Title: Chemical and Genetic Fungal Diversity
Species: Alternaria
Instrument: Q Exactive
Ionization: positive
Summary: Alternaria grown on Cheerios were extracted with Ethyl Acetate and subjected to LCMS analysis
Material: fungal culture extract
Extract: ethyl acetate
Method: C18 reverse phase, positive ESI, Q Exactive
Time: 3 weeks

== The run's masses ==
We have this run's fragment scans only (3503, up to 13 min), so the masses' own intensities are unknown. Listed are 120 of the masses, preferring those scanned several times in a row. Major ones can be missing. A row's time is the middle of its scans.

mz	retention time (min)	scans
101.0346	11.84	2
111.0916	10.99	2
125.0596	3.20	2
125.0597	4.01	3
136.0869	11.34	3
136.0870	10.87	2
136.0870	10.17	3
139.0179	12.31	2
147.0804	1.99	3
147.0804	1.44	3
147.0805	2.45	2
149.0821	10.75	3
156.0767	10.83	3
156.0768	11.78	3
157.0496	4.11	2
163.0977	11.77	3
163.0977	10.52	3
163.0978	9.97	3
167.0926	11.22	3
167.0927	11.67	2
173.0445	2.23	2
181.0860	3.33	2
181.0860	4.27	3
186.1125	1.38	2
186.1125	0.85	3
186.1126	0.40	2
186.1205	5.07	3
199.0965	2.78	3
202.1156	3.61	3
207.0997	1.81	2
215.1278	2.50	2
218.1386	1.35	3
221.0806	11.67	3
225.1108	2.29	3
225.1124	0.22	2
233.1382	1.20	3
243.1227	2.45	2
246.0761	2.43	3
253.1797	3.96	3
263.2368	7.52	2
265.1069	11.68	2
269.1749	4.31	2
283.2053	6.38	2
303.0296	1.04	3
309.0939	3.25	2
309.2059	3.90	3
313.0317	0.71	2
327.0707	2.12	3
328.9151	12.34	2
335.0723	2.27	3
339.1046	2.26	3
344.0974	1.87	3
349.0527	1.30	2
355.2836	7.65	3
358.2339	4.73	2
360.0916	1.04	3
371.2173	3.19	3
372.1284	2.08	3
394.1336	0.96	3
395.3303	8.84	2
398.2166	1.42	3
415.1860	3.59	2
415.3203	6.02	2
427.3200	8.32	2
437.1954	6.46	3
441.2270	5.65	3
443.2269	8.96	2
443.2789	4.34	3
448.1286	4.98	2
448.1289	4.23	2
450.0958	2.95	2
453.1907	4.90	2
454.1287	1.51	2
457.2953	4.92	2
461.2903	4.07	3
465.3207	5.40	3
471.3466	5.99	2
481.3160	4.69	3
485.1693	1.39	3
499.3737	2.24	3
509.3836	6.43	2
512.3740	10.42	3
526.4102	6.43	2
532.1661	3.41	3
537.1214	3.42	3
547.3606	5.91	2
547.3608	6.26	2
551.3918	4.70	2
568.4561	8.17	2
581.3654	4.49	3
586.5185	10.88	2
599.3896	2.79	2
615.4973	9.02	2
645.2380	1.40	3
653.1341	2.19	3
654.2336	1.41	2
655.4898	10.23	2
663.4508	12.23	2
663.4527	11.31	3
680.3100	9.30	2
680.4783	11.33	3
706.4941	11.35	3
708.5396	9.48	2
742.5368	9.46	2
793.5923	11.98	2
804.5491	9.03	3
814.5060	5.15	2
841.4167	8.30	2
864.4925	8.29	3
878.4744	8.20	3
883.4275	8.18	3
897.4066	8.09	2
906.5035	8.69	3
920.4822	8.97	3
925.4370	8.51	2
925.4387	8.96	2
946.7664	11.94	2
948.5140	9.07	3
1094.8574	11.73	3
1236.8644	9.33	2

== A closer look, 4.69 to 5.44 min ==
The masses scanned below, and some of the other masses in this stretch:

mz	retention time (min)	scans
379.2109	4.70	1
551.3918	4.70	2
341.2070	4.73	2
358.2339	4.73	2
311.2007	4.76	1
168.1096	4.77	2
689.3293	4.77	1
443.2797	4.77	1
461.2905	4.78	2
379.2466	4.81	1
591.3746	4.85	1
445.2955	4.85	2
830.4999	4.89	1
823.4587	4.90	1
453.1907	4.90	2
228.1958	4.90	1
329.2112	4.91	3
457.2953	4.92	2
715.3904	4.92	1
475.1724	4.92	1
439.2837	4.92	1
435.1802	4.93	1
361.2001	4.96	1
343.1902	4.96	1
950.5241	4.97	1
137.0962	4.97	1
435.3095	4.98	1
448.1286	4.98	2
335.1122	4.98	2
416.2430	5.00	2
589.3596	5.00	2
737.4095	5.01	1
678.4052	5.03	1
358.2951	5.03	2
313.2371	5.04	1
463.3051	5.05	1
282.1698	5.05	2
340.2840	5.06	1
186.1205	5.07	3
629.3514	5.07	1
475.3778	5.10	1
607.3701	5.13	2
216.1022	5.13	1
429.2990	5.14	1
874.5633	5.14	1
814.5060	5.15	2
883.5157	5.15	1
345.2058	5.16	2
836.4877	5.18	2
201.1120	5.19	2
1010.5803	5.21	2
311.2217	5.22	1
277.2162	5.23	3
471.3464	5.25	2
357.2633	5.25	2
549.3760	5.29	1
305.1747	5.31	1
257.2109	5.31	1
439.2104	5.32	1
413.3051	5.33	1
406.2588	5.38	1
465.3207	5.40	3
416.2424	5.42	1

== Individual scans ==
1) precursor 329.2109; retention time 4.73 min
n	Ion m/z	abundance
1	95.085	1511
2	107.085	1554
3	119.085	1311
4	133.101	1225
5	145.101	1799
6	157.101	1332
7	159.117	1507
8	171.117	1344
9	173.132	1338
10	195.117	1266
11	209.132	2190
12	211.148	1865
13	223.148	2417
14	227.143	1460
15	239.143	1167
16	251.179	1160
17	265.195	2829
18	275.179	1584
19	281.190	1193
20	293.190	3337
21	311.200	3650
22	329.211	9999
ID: The ion is C21H29O3+.
Peak assignments: 329.211: C21H29O3+ (precursor); 311.200: C21H27O2+ (loss of H2O); 293.190: C21H25O+ (loss of 2 H2O); 281.190: C20H25O+ (loss of CH4O2); 275.179: C21H23+ (loss of 3 H2O); 265.195: C20H25+ (loss of CH2O2 + H2O); 251.179: C19H23+ (loss of C2H6O3); 239.143: C17H19O+ (loss of C4H10O2); 227.143: C16H19O+ (loss of C5H10O2); 223.148: C17H19+ (loss of C4H10O3); 211.148: C16H19+ (loss of C5H10O3); 209.132: C16H17+ (loss of C5H12O3); 195.117: C15H15+ (loss of C6H14O3); 173.132: C13H17+ (loss of C8H12O3); 171.117: C13H15+ (loss of C8H14O3); 159.117: C12H15+ (loss of C9H14O3); 157.101: C12H13+ (loss of C9H16O3); 145.101: C11H13+ (loss of C10H16O3); 133.101: C10H13+ (loss of C11H16O3); 119.085: C9H11+; 107.085: C8H11+; 95.085: C7H11+

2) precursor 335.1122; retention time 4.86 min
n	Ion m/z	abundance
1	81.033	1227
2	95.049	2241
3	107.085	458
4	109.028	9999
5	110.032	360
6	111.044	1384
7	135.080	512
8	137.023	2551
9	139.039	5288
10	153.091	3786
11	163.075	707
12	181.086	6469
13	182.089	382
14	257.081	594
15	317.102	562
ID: The ion is C17H19O7+.
Peak assignments: 317.102: C17H17O6+ (loss of H2O); 257.081: C15H13O4+ (loss of C2H6O3); 181.086: C10H13O3+ (loss of C7H6O4); 163.075: C10H11O2+ (loss of C7H8O5); 153.091: C9H13O2+ (loss of C8H6O5); 139.039: C7H7O3+ (loss of C10H12O4); 137.023: C7H5O3+ (loss of C10H14O4); 135.080: C9H11O+; 111.044: C6H7O2+; 109.028: C6H5O2+; 107.085: C8H11+; 95.049: C6H7O+; 81.033: C5H5O+

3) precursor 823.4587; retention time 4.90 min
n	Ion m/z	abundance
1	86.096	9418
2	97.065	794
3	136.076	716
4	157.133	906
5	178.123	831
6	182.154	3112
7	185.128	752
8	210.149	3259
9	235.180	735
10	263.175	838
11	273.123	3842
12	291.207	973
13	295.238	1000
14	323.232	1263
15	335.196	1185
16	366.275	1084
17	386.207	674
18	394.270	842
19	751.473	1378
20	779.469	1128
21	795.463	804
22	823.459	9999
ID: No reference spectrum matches. No confident formula. Losses from the precursor: CO2 to 779.469. Fragments with one fitting formula: 157.133 C8H17N2O+, 136.076 C8H10NO+, 97.065 C6H9O+, 86.096 C5H12N+. Often a marker: 86.096 (leucine or isoleucine immonium); isomers are possible.

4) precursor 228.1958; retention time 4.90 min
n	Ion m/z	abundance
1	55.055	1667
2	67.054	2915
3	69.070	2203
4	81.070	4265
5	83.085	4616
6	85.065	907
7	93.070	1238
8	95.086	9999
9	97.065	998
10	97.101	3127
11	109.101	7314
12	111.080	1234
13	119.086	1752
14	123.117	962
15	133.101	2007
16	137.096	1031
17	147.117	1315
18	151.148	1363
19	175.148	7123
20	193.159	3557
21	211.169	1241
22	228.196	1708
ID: The ion is C13H26NO2+.
Peak assignments: 228.196: C13H26NO2+ (precursor); 211.169: C13H23O2+ (loss of NH3); 193.159: C13H21O+ (loss of H2O + NH3); 175.148: C13H19+ (loss of 2 H2O + NH3); 151.148: C11H19+ (loss of C2H7NO2); 147.117: C11H15+; 133.101: C10H13+; 123.117: C9H15+ (loss of C4H11NO2); 119.086: C9H11+; 111.080: C7H11O+ (loss of C6H15NO); 109.101: C8H13+ (loss of C5H13NO2); 97.101: C7H13+ (loss of C6H13NO2); 97.065: C6H9O+ (loss of C7H17NO); 95.086: C7H11+ (loss of C6H15NO2); 93.070: C7H9+; 85.065: C5H9O+ (loss of C8H17NO); 83.085: C6H11+ (loss of C7H15NO2); 81.070: C6H9+ (loss of C7H17NO2); 69.070: C5H9+ (loss of C8H17NO2); 67.054: C5H7+ (loss of C8H19NO2); 55.055: C4H7+ (loss of C9H19NO2)

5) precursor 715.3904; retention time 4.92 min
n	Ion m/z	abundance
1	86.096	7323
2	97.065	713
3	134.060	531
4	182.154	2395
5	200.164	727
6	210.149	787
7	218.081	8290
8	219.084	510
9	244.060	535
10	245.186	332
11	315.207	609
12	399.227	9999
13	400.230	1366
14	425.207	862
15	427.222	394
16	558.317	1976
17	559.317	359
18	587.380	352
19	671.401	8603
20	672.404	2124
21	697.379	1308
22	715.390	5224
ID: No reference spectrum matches. Tentative formulas, best first: C37H55N4O10+, score 0.46. Losses from the precursor: H2O to 697.379, CO2 to 671.401. Fragments with one fitting formula: 97.065 C6H9O+, 86.096 C5H12N+. Often a marker: 86.096 (leucine or isoleucine immonium); isomers are possible.

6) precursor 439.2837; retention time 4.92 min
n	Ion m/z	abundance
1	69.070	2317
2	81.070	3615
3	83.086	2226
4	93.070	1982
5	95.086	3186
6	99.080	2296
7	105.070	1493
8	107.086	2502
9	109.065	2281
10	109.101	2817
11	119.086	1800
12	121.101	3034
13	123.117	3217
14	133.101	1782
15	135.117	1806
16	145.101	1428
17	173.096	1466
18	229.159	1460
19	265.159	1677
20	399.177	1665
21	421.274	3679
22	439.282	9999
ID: The ion is C28H39O4+.
Peak assignments: 439.282: C28H39O4+ (precursor); 421.274: C28H37O3+ (loss of H2O); 265.159: C19H21O+ (loss of C9H18O3); 229.159: C16H21O+; 173.096: C12H13O+; 145.101: C11H13+; 135.117: C10H15+; 133.101: C10H13+; 123.117: C9H15+; 119.086: C9H11+; 109.101: C8H13+; 109.065: C7H9O+; 107.086: C8H11+; 105.070: C8H9+; 99.080: C6H11O+; 95.086: C7H11+; 93.070: C7H9+; 83.086: C6H11+; 81.070: C6H9+; 69.070: C5H9+

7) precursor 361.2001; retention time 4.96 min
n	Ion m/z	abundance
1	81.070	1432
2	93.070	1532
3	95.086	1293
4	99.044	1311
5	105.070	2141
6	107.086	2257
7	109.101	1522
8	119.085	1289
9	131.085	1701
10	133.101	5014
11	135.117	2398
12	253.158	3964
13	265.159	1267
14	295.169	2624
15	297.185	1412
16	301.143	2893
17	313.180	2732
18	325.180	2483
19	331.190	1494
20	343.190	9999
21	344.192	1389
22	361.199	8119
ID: The ion is C21H29O5+.
Peak assignments: 361.199: C21H29O5+ (precursor); 343.190: C21H27O4+ (loss of H2O); 331.190: C20H27O4+ (loss of CH2O); 325.180: C21H25O3+ (loss of 2 H2O); 313.180: C20H25O3+ (loss of CH4O2); 301.143: C18H21O4+ (loss of C3H8O); 297.185: C20H25O2+ (loss of CH2O2 + H2O); 295.169: C20H23O2+; 265.159: C19H21O+; 253.158: C18H21O+ (loss of C3H8O4); 135.117: C10H15+; 133.101: C10H13+; 131.085: C10H11+; 119.085: C9H11+; 109.101: C8H13+; 107.086: C8H11+; 105.070: C8H9+; 99.044: C5H7O2+; 95.086: C7H11+; 93.070: C7H9+; 81.070: C6H9+

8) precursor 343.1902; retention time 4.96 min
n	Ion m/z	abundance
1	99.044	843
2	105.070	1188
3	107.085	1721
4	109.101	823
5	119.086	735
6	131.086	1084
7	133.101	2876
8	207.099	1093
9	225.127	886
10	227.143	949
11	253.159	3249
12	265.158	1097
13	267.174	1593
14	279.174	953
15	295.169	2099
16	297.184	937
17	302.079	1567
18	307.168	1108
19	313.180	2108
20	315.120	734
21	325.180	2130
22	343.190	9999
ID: The ion is C21H27O4+.
Peak assignments: 343.190: C21H27O4+ (precursor); 325.180: C21H25O3+ (loss of H2O); 313.180: C20H25O3+ (loss of CH2O); 307.168: C21H23O2+ (loss of 2 H2O); 297.184: C20H25O2+ (loss of CH2O2); 295.169: C20H23O2+ (loss of CH4O2); 279.174: C20H23O+ (loss of CH2O2 + H2O); 267.174: C19H23O+ (loss of C2H4O3); 265.158: C19H21O+ (loss of C2H6O3); 253.159: C18H21O+ (loss of C3H6O3); 227.143: C16H19O+ (loss of C5H8O3); 225.127: C16H17O+ (loss of C5H10O3); 133.101: C10H13+; 131.086: C10H11+; 119.086: C9H11+; 109.101: C8H13+; 107.085: C8H11+; 105.070: C8H9+; 99.044: C5H7O2+

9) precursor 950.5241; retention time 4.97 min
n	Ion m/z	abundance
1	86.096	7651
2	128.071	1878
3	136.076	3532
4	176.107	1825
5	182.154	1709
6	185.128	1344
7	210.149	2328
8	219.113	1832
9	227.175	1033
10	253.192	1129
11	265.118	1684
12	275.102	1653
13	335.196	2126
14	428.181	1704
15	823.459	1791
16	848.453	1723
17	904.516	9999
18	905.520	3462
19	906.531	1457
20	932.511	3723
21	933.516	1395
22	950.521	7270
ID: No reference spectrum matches. No confident formula. Fragments with one fitting formula: 136.076 C8H10NO+, 128.071 C6H10NO2+, 86.096 C5H12N+. Often a marker: 136.076 (tyrosine immonium), 86.096 (leucine or isoleucine immonium); isomers are possible.

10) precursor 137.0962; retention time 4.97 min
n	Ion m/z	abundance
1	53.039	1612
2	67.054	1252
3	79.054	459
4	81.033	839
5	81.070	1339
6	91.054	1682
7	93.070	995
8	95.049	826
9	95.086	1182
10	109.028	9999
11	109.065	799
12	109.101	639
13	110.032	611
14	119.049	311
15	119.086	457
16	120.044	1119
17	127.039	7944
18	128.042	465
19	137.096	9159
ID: The ion is C9H13O+.

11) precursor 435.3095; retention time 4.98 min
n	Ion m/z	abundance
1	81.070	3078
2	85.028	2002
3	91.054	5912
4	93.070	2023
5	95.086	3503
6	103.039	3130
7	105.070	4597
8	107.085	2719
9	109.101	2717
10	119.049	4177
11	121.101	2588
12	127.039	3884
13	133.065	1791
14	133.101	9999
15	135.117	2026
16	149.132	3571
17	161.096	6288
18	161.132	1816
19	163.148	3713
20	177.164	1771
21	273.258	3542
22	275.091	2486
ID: Tentative composition C26H43O5+.
Peak assignments: 273.258: C20H33+ (loss of C6H10O5); 177.164: C13H21+; 163.148: C12H19+; 161.132: C12H17+; 161.096: C11H13O+; 149.132: C11H17+; 135.117: C10H15+; 133.101: C10H13+; 133.065: C9H9O+; 127.039: C6H7O3+; 119.049: C8H7O+; 109.101: C8H13+; 107.085: C8H11+; 105.070: C8H9+; 103.039: C4H7O3+; 95.086: C7H11+; 93.070: C7H9+; 91.054: C7H7+; 85.028: C4H5O2+; 81.070: C6H9+

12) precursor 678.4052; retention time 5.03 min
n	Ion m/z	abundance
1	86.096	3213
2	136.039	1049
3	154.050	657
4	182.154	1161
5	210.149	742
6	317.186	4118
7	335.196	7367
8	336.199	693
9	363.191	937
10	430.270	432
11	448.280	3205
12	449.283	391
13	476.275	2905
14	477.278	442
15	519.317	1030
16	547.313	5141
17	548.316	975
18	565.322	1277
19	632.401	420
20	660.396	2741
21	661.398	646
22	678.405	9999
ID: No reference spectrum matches. No confident formula. Losses from the precursor: H2O to 660.396. Fragments with one fitting formula: 154.050 C7H8NO3+, 86.096 C5H12N+. Often a marker: 86.096 (leucine or isoleucine immonium); isomers are possible.

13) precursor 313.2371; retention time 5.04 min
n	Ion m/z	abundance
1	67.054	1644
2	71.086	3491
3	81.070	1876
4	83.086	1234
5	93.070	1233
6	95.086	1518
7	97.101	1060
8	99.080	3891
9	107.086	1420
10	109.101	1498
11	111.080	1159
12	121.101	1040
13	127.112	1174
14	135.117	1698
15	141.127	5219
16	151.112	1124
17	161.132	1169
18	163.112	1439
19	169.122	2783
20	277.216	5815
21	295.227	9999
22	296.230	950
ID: Level 3: related to FA 18:2;O, with +O (+15.9949 Da). Ion C18H33O4+, neutral C18H32O4. Likely change: an extra oxygen (hydroxylated or oxidized form). The link is tentative.
Peak assignments: 295.227: C18H31O3+ (loss of H2O); 277.216: C18H29O2+ (loss of 2 H2O); 169.122: C10H17O2+ (loss of C8H16O2); 163.112: C11H15O+; 161.132: C12H17+; 151.112: C10H15O+ (loss of C8H18O3); 135.117: C10H15+ (loss of C8H18O4); 127.112: C8H15O+ (loss of C10H18O3); 111.080: C7H11O+; 109.101: C8H13+; 107.086: C8H11+; 99.080: C6H11O+; 97.101: C7H13+; 95.086: C7H11+; 93.070: C7H9+; 83.086: C6H11+; 81.070: C6H9+; 71.086: C5H11+; 67.054: C5H7+

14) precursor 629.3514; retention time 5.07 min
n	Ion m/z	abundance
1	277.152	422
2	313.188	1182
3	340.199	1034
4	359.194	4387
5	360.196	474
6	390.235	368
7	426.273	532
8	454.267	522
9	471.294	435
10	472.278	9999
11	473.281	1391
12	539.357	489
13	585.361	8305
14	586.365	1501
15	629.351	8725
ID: C31H50N4NaO8+; most likely C31H50N4O8 as [M+Na]+. No structure assigned. Class: Carboxylic acids and derivatives.
Peak assignments: 629.351: C31H50N4NaO8+ (precursor); 585.361: C30H50N4NaO6+ (loss of CO2); 539.357: C29H48N4NaO4+ (loss of C2H2O4); 472.278: C24H39N3NaO5+ (loss of C7H11NO3); 454.267: C24H37N3NaO4+ (loss of C7H13NO4); 426.273: C23H37N3NaO3+; 340.199: C18H27N3NaO2+; 313.188: C17H26N2NaO2+; 277.152: C13H22N2NaO3+

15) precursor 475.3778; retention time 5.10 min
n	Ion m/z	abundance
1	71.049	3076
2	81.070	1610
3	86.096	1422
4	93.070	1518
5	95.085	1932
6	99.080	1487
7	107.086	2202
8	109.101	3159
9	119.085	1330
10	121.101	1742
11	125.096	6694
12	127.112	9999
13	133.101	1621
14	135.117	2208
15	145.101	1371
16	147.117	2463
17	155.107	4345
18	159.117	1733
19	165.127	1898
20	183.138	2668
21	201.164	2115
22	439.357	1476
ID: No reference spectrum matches. No confident formula. Losses from the precursor: 2 H2O to 439.357. Fragments with one fitting formula: 165.127 C11H17O+, 159.117 C12H15+, 155.107 C9H15O2+, 147.117 C11H15+, 145.101 C11H13+, 135.117 C10H15+, 133.101 C10H13+, 127.112 C8H15O+, 125.096 C8H13O+, 119.085 C9H11+, 109.101 C8H13+, 107.086 C8H11+, 99.080 C6H11O+, 95.085 C7H11+, 93.070 C7H9+, 86.096 C5H12N+, 81.070 C6H9+, 71.049 C4H7O+.

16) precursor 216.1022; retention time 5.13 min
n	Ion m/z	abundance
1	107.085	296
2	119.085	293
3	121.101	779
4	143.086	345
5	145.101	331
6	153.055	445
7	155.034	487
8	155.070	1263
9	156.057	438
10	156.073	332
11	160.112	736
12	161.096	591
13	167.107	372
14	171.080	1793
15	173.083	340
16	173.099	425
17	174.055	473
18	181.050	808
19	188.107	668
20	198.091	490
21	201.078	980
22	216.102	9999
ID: Tentative composition C13H14NO2+.
Peak assignments: 216.102: C13H14NO2+ (precursor); 201.078: C12H11NO2+•; 198.091: C13H12NO+ (loss of H2O); 188.107: C12H14NO+ (loss of CO); 174.055: C10H8NO2+ (loss of C3H6); 171.080: C12H11O+ (loss of CH3NO); 161.096: C11H13O+ (loss of C2HNO); 160.112: C11H14N+ (loss of C2O2); 156.057: C11H8O+•; 145.101: C11H13+ (loss of C2HNO2); 143.086: C11H11+ (loss of C2H3NO2); 119.085: C9H11+ (loss of C4H3NO2); 107.085: C8H11+ (loss of C5H3NO2)

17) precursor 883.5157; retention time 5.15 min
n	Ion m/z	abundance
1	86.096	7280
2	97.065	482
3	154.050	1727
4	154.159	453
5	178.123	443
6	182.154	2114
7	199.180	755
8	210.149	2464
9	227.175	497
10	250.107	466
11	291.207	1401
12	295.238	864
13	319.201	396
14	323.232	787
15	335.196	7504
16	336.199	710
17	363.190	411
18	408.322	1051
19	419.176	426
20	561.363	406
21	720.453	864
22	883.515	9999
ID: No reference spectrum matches. No confident formula. Fragments with one fitting formula: 154.159 C10H20N+, 154.050 C7H8NO3+, 97.065 C6H9O+, 86.096 C5H12N+. Often a marker: 86.096 (leucine or isoleucine immonium); isomers are possible.

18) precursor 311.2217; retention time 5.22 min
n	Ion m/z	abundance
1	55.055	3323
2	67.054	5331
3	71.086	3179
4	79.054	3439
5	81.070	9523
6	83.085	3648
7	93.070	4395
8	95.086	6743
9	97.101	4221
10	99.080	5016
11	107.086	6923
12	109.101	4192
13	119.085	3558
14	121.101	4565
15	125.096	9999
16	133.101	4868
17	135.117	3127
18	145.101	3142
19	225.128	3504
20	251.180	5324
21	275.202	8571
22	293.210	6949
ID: The ion is C18H31O4+. Class: Fatty Acyls.
Peak assignments: 293.210: C18H29O3+ (loss of H2O); 145.101: C11H13+; 135.117: C10H15+ (loss of C8H16O4); 133.101: C10H13+ (loss of C8H18O4); 125.096: C8H13O+ (loss of C10H18O3); 119.085: C9H11+ (loss of C9H20O4); 109.101: C8H13+; 107.086: C8H11+; 99.080: C6H11O+; 97.101: C7H13+; 95.086: C7H11+; 93.070: C7H9+; 83.085: C6H11+; 81.070: C6H9+; 79.054: C6H7+; 71.086: C5H11+; 67.054: C5H7+; 55.055: C4H7+

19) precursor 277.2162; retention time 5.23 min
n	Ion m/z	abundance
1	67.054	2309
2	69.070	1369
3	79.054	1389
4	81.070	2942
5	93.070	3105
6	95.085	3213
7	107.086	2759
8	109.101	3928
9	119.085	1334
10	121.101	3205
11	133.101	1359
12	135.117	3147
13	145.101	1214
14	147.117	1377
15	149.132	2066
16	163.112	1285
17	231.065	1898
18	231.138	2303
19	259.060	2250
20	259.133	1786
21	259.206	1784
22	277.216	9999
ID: The ion is C18H29O2+. Class: Fatty Acyls.
Peak assignments: 277.216: C18H29O2+ (precursor); 259.206: C18H27O+ (loss of H2O); 163.112: C11H15O+ (loss of C7H14O); 149.132: C11H17+ (loss of C7H12O2); 147.117: C11H15+ (loss of C7H14O2); 145.101: C11H13+ (loss of C7H16O2); 135.117: C10H15+ (loss of C8H14O2); 133.101: C10H13+ (loss of C8H16O2); 119.085: C9H11+ (loss of C9H18O2); 109.101: C8H13+ (loss of C10H16O2); 107.086: C8H11+ (loss of C10H18O2); 95.085: C7H11+ (loss of C11H18O2); 93.070: C7H9+ (loss of C11H20O2); 81.070: C6H9+ (loss of C12H20O2); 79.054: C6H7+ (loss of C12H22O2); 69.070: C5H9+; 67.054: C5H7+

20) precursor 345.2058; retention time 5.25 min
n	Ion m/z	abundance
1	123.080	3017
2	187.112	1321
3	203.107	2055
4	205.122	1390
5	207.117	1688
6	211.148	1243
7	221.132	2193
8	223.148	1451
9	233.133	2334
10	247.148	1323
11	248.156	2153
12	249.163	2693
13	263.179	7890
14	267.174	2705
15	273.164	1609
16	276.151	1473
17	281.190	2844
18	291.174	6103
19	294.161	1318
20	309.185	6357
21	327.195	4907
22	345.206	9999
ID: The ion is C21H29O4+. Class: Steroids and steroid derivatives.
Candidates for C21H28O4 [M+H]+, with the chance of each: Stizophyllin, CC(=O)C1=CCC2C3=CCC4=CC(O)C(O)CC4(C)C3CC(O)C12C: 20%; CC(=O)C1(O)CCC2C3=CC=C4CC(=O)CCC4(C)C3C(O)CC21C: 3%; something else: 77%
Peak assignments: 345.206: C21H29O4+ (precursor); 327.195: C21H27O3+ (loss of H2O); 309.185: C21H25O2+ (loss of 2 H2O); 294.161: C20H22O2+•; 291.174: C21H23O+ (loss of 3 H2O); 281.190: C20H25O+ (loss of CH2O2 + H2O); 276.151: C20H20O+•; 273.164: C21H21+; 267.174: C19H23O+ (loss of C2H6O3); 263.179: C20H23+; 249.163: C19H21+; 248.156: C19H20+•; 247.148: C19H19+; 233.133: C18H17+; 223.148: C17H19+ (loss of C4H10O4); 211.148: C16H19+ (loss of C5H10O4); 205.122: C13H17O2+ (loss of C8H12O2); 203.107: C13H15O2+ (loss of C8H14O2); 187.112: C13H15O+ (loss of C8H14O3); 123.080: C8H11O+

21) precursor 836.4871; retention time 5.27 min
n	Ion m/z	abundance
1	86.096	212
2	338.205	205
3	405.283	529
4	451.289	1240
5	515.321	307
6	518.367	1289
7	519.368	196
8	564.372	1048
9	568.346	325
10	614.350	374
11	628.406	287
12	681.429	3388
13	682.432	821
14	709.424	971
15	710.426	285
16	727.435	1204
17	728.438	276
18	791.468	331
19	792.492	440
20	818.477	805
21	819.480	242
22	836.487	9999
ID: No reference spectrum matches. No confident formula. Losses from the precursor: H2O to 818.477. Fragments with one fitting formula: 86.096 C5H12N+.

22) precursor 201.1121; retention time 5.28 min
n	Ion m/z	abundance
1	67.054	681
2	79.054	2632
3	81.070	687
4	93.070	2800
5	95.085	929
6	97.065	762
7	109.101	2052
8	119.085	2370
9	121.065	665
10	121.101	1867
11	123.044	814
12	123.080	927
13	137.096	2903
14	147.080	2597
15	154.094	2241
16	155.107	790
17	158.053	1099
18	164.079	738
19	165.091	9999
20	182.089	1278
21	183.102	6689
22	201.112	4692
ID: The ion is C10H17O4+.
Peak assignments: 201.112: C10H17O4+ (precursor); 183.102: C10H15O3+ (loss of H2O); 165.091: C10H13O2+ (loss of 2 H2O); 155.107: C9H15O2+ (loss of CH2O2); 147.080: C10H11O+ (loss of 3 H2O); 137.096: C9H13O+ (loss of CH2O2 + H2O); 123.080: C8H11O+ (loss of C2H6O3); 123.044: C7H7O2+; 121.065: C8H9O+; 119.085: C9H11+; 109.101: C8H13+ (loss of C2H4O4); 97.065: C6H9O+ (loss of C4H8O3); 95.085: C7H11+ (loss of C3H6O4); 93.070: C7H9+ (loss of C3H8O4); 81.070: C6H9+ (loss of C4H8O4); 79.054: C6H7+ (loss of C4H10O4); 67.054: C5H7+ (loss of C5H10O4)

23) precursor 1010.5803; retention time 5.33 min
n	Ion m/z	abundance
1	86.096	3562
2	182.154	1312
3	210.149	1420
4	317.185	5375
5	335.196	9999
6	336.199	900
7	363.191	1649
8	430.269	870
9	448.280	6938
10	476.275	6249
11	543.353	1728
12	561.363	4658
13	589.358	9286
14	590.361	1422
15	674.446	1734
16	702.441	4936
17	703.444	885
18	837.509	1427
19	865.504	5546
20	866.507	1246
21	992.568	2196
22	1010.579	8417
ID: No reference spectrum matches. No confident formula. Losses from the precursor: H2O to 992.568. Fragments with one fitting formula: 86.096 C5H12N+. Often a marker: 86.096 (leucine or isoleucine immonium); isomers are possible.

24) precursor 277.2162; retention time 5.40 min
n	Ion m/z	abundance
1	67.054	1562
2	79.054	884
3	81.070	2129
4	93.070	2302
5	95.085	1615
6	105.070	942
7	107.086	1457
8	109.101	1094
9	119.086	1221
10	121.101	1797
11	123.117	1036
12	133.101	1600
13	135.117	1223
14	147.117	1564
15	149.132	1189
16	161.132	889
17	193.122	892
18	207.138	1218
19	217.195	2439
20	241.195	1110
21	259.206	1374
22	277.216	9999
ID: The ion is C18H29O2+.
Peak assignments: 277.216: C18H29O2+ (precursor); 259.206: C18H27O+ (loss of H2O); 241.195: C18H25+ (loss of 2 H2O); 217.195: C16H25+ (loss of C2H4O2); 207.138: C13H19O2+ (loss of C5H10); 193.122: C12H17O2+ (loss of C6H12); 161.132: C12H17+ (loss of C6H12O2); 149.132: C11H17+ (loss of C7H12O2); 147.117: C11H15+ (loss of C7H14O2); 135.117: C10H15+ (loss of C8H14O2); 133.101: C10H13+ (loss of C8H16O2); 123.117: C9H15+ (loss of C9H14O2); 119.086: C9H11+ (loss of C9H18O2); 109.101: C8H13+ (loss of C10H16O2); 107.086: C8H11+ (loss of C10H18O2); 105.070: C8H9+ (loss of C10H20O2); 95.085: C7H11+ (loss of C11H18O2); 93.070: C7H9+ (loss of C11H20O2); 81.070: C6H9+ (loss of C12H20O2); 79.054: C6H7+ (loss of C12H22O2); 67.054: C5H7+

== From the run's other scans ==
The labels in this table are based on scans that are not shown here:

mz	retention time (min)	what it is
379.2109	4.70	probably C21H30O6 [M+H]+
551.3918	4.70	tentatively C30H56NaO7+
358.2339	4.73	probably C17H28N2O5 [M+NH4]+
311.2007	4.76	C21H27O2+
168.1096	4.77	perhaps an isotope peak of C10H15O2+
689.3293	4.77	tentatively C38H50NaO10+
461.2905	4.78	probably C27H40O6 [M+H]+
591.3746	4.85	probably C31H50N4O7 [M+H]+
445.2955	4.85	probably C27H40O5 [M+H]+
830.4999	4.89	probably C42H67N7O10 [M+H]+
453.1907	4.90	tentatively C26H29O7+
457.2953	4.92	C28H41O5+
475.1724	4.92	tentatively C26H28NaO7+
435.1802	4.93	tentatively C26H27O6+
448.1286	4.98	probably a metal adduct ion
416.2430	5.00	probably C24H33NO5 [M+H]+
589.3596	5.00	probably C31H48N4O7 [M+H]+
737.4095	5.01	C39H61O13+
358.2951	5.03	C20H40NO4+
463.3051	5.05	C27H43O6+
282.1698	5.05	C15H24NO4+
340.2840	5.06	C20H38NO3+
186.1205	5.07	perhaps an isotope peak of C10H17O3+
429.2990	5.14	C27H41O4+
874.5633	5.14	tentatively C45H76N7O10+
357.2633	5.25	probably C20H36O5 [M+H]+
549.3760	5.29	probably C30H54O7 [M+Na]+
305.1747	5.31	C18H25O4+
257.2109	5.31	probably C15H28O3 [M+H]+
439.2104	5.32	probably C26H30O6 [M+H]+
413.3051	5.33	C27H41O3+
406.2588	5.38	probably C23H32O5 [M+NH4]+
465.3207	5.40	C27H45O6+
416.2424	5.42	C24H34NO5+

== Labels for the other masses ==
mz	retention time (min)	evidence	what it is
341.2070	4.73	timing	probably [M+H]+ of the molecule that gives 358.2339 (C17H28N2O5)
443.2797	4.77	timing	probably [M+H-H2O]+ of the molecule that gives 461.2905 (C27H40O6)
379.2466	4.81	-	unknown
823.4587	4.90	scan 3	unknown
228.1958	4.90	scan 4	C13H26NO2+
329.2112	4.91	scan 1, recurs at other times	C21H29O3+ (perhaps background, or a peak's tail)
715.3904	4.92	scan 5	unknown
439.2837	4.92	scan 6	C28H39O4+
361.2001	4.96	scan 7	C21H29O5+
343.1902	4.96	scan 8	C21H27O4+
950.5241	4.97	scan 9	unknown
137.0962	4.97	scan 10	probably C9H13O+
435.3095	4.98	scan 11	tentatively C26H43O5+
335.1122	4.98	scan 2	C17H19O7+
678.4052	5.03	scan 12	unknown
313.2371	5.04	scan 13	C18H33O4+
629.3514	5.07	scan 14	probably C31H50N4O8 [M+Na]+
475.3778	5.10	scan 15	unknown
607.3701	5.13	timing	probably [M+H]+ of the molecule that gives 629.3514 (C31H50N4O8)
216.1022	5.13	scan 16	tentatively C13H14NO2+
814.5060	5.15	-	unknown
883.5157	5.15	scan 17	unknown
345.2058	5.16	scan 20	C21H29O4+
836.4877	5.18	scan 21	unknown
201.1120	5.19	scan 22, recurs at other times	C10H17O4+ (perhaps background, or a peak's tail)
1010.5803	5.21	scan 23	unknown
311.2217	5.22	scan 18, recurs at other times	C18H31O4+ (perhaps background, or a peak's tail)
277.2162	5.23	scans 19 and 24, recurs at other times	C18H29O2+ (perhaps background, or a peak's tail)
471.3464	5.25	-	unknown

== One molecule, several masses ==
- At 4.73 min, 2 masses probably come from one molecule, C17H28N2O5: 358.2339 [M+NH4]+ and 341.2070 [M+H]+.
- At 4.78 min, 2 masses probably come from one molecule, C27H40O6: 461.2905 [M+H]+ and 443.2797 [M+H-H2O]+.
- At 5.07 min, 2 masses probably come from one molecule, C31H50N4O8: 629.3514 [M+Na]+ and 607.3701 [M+H]+.